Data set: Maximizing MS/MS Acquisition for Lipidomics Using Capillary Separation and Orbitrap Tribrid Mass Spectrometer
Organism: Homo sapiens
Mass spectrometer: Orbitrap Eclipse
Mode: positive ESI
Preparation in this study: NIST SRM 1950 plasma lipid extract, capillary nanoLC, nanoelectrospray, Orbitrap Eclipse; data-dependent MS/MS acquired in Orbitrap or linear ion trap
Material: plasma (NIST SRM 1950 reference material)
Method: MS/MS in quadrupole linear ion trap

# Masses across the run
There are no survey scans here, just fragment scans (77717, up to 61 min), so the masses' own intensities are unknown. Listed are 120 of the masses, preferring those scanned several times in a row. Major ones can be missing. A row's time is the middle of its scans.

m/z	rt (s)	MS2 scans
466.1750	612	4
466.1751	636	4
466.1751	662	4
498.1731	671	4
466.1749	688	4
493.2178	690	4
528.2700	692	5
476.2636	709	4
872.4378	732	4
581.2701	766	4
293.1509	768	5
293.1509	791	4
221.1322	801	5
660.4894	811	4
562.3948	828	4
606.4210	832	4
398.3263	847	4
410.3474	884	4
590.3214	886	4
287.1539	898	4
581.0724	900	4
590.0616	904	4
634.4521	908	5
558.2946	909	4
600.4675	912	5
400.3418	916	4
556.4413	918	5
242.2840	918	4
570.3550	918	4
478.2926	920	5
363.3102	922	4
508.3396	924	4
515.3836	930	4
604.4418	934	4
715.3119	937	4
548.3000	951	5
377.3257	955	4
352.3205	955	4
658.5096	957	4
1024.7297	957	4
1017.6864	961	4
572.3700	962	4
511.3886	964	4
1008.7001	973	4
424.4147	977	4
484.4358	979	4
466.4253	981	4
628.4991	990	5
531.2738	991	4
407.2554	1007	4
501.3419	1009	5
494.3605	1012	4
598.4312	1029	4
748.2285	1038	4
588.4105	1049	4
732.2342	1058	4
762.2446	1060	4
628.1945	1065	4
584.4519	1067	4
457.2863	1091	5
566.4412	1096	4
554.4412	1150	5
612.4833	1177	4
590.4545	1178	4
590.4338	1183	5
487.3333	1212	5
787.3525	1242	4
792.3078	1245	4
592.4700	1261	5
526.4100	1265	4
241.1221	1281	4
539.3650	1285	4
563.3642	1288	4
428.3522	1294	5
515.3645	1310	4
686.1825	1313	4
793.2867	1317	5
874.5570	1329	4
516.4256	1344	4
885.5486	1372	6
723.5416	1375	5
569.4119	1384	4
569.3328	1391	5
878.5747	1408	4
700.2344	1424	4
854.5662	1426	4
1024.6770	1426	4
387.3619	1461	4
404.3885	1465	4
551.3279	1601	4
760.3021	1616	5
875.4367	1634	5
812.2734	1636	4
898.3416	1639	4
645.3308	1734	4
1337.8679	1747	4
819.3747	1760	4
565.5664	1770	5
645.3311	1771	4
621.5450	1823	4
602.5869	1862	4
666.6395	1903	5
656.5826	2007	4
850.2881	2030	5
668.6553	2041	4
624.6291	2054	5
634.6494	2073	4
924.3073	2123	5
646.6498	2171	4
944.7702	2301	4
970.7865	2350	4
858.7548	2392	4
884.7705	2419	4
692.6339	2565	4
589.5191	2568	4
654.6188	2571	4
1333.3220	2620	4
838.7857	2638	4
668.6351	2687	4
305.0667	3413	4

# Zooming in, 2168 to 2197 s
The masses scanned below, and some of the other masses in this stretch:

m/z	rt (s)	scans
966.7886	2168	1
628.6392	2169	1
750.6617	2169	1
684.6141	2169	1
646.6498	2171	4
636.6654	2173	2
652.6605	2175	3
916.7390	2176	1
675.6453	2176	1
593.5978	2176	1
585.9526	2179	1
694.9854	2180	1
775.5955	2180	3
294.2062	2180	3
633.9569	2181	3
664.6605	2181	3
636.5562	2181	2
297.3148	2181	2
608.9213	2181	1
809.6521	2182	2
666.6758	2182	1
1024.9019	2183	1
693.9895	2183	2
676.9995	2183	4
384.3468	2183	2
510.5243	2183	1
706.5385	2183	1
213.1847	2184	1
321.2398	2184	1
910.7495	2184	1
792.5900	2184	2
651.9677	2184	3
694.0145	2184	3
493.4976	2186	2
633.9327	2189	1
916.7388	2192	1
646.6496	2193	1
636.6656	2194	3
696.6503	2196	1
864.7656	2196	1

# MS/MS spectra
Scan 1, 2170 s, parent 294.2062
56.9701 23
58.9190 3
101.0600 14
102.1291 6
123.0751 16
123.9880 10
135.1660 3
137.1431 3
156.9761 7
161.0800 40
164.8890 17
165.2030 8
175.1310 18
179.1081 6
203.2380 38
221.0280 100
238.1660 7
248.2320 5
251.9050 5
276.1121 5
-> Best ion formula, uncertain: C17H28NO3+. Much of the strong signal is not assigned to this ion.

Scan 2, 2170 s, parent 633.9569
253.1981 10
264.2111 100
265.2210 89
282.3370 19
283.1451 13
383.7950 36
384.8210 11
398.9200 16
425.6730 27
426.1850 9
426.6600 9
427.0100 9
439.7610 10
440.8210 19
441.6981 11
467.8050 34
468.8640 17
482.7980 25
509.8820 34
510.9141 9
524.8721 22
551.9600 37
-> Likely inorganic or metal-containing ion. (p = 0.65)

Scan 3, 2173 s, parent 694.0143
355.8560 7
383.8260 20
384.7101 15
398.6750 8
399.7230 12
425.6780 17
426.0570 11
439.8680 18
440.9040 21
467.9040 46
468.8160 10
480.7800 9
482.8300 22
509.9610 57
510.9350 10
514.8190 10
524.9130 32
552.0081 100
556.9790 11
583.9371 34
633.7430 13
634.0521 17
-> Likely inorganic or metal-containing ion. (p = 0.65)

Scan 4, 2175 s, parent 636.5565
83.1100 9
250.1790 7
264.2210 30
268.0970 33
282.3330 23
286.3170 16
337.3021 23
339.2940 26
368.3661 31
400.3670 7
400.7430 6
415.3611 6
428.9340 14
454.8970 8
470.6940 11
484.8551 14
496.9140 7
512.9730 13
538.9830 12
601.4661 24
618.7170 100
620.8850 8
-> Best ion formula, uncertain: C39H74NO5+. Much of the strong signal is not assigned to this ion.

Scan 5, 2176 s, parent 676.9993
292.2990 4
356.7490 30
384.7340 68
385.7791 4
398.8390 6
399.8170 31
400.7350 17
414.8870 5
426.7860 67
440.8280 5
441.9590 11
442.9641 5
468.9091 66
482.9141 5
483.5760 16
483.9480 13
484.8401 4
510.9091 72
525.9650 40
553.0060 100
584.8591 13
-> Likely inorganic or metal-containing ion. (p = 0.65)

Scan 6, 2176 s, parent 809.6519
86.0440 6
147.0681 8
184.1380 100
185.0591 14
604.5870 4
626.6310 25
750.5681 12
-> Best ion formula, uncertain: C47H90N2O6P+. A better scan would help confirm this.

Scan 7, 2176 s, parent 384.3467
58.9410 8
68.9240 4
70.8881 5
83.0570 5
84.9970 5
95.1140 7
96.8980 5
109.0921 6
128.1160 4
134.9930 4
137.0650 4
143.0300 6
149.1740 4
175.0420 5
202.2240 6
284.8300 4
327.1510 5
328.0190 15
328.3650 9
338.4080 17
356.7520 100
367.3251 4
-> Best ion formula, uncertain: C23H46NO3+. A better scan would help confirm this. Much of the strong signal is not assigned to this ion.

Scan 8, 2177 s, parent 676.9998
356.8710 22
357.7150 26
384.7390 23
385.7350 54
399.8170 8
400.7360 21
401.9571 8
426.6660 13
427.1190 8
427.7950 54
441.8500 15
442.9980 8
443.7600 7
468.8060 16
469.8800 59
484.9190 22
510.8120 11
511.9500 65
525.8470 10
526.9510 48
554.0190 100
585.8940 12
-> Likely inorganic or metal-containing ion. (p = 0.65)

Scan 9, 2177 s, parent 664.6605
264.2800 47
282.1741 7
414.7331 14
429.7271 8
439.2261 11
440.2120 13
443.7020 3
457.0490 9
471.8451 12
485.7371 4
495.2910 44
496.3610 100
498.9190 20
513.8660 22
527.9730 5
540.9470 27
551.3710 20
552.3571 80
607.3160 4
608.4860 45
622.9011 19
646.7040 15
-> Best ion formula, uncertain: C43H86NO3+. A better scan would help confirm this. Much of the strong signal is not assigned to this ion.

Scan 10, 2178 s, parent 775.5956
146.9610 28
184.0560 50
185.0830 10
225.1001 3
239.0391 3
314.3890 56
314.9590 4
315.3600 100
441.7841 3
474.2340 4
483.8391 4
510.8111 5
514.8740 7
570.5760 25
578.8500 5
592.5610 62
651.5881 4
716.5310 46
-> Best ion formula, uncertain: C42H84N2O8P+.

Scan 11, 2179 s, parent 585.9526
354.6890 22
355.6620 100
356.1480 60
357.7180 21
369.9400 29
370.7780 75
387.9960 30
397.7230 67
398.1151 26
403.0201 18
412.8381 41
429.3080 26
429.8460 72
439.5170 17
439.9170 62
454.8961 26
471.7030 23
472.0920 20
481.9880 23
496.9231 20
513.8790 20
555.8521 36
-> Likely inorganic or metal-containing ion. (p = 0.65)

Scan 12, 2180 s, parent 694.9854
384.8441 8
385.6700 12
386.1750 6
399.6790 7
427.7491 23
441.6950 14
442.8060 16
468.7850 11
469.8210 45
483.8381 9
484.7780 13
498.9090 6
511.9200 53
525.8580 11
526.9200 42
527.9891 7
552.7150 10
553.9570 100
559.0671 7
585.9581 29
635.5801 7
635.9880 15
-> Likely inorganic or metal-containing ion. (p = 0.65)

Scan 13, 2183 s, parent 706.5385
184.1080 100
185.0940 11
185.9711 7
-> Best ion formula, uncertain: C38H77NO8P+. (p = 0.72) Likely class: Glycerophospholipids.

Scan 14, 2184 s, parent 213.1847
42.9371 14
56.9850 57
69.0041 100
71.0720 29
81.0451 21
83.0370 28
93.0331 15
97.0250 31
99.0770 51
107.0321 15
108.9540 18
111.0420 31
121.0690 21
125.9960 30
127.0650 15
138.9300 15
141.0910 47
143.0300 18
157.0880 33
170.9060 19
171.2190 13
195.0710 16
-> No formula scored well. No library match.

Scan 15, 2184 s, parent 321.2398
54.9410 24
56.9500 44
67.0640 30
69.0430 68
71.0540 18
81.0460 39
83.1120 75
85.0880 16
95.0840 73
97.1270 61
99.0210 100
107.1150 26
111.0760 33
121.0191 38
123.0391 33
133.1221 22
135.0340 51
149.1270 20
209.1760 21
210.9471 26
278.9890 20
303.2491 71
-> No formula scored well. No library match.

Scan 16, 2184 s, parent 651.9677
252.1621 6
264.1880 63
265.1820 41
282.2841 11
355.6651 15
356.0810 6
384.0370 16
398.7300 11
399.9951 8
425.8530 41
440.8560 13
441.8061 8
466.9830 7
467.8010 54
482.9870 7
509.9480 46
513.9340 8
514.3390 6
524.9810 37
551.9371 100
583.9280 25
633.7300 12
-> Likely inorganic or metal-containing ion. (p = 0.65)

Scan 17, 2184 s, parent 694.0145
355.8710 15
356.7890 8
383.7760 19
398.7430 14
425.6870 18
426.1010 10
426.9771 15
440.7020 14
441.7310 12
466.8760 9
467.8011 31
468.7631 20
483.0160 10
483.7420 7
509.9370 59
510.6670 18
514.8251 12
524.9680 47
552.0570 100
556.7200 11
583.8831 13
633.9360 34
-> Likely inorganic or metal-containing ion. (p = 0.65)

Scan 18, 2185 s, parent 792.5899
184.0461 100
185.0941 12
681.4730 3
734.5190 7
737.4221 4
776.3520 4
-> Best ion formula, uncertain: C46H83NO7P+.

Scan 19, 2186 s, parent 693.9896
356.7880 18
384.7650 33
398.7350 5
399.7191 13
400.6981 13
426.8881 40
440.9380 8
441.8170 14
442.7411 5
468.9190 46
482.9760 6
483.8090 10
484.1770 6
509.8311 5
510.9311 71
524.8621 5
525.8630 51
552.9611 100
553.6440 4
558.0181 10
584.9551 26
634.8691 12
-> Likely inorganic or metal-containing ion. (p = 0.65)

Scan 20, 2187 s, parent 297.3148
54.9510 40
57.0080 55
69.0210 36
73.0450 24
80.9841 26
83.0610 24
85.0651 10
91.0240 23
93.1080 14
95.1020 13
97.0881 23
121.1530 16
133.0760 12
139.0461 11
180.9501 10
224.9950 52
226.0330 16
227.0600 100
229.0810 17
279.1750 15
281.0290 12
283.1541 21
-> No formula scored well. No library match.

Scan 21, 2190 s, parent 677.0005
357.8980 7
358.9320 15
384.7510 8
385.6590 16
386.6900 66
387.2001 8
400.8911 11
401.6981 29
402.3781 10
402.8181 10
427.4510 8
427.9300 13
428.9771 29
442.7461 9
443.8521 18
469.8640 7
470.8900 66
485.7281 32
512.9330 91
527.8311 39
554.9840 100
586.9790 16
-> Likely inorganic or metal-containing ion. (p = 0.65)

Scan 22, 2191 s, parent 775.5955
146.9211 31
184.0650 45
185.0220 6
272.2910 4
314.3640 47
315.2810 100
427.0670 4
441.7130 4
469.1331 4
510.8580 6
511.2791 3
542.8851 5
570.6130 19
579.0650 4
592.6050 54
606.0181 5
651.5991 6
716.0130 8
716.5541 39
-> Probably PC 34:2, C42H80NO8P, as [M+NH4]+. (p = 0.78)

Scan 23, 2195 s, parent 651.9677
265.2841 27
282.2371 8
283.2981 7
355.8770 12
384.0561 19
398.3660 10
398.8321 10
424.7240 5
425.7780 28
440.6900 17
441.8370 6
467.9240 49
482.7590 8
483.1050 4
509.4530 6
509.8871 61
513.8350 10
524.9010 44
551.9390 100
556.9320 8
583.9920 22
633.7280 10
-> Likely inorganic or metal-containing ion. (p = 0.65)

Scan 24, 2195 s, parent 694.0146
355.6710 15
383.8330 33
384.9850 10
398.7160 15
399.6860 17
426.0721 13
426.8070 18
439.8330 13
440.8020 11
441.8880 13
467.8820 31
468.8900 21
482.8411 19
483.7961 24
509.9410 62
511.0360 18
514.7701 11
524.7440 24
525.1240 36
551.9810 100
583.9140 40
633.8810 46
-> Likely inorganic or metal-containing ion. (p = 0.65)

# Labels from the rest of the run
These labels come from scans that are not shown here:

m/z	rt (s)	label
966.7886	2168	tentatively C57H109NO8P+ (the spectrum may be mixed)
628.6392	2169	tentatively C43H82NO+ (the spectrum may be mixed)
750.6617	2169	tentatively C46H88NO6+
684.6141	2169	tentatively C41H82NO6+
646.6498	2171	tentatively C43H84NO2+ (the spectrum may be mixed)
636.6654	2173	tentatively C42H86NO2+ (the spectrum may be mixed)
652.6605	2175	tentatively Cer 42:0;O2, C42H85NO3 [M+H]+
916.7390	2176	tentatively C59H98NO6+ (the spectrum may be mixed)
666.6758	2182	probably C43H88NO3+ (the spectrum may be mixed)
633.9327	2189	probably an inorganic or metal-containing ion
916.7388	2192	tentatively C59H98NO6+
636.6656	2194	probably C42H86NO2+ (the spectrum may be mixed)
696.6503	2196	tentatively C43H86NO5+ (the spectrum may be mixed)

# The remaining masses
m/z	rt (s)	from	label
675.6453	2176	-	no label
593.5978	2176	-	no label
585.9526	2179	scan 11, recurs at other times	probably an inorganic or metal-containing ion (perhaps background, or a peak's tail)
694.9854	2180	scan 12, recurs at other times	probably an inorganic or metal-containing ion (perhaps background, or a peak's tail)
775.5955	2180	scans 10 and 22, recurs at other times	likely PC 34:2, C42H80NO8P [M+NH4]+ (perhaps background, or a peak's tail)
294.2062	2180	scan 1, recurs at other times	tentatively C17H28NO3+ (the spectrum may be mixed) (perhaps background, or a peak's tail)
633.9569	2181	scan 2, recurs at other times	probably an inorganic or metal-containing ion (perhaps background, or a peak's tail)
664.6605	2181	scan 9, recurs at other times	tentatively C43H86NO3+ (the spectrum may be mixed) (perhaps background, or a peak's tail)
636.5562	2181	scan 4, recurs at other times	tentatively C39H74NO5+ (the spectrum may be mixed) (perhaps background, or a peak's tail)
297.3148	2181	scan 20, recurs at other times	no label (perhaps background, or a peak's tail)
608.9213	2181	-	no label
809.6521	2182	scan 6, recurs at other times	tentatively C47H90N2O6P+ (perhaps background, or a peak's tail)
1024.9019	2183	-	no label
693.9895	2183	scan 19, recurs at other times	probably an inorganic or metal-containing ion (perhaps background, or a peak's tail)
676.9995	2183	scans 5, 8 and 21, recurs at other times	probably an inorganic or metal-containing ion (perhaps background, or a peak's tail)
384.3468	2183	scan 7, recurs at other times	tentatively C23H46NO3+ (the spectrum may be mixed) (perhaps background, or a peak's tail)
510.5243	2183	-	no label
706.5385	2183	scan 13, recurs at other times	tentatively C38H77NO8P+ (perhaps background, or a peak's tail)
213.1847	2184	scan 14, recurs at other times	no label (perhaps background, or a peak's tail)
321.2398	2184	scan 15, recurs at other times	no label (perhaps background, or a peak's tail)
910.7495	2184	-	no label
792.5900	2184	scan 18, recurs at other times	tentatively C46H83NO7P+ (perhaps background, or a peak's tail)
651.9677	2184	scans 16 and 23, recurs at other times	probably an inorganic or metal-containing ion (perhaps background, or a peak's tail)
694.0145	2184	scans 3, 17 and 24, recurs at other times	probably an inorganic or metal-containing ion (perhaps background, or a peak's tail)
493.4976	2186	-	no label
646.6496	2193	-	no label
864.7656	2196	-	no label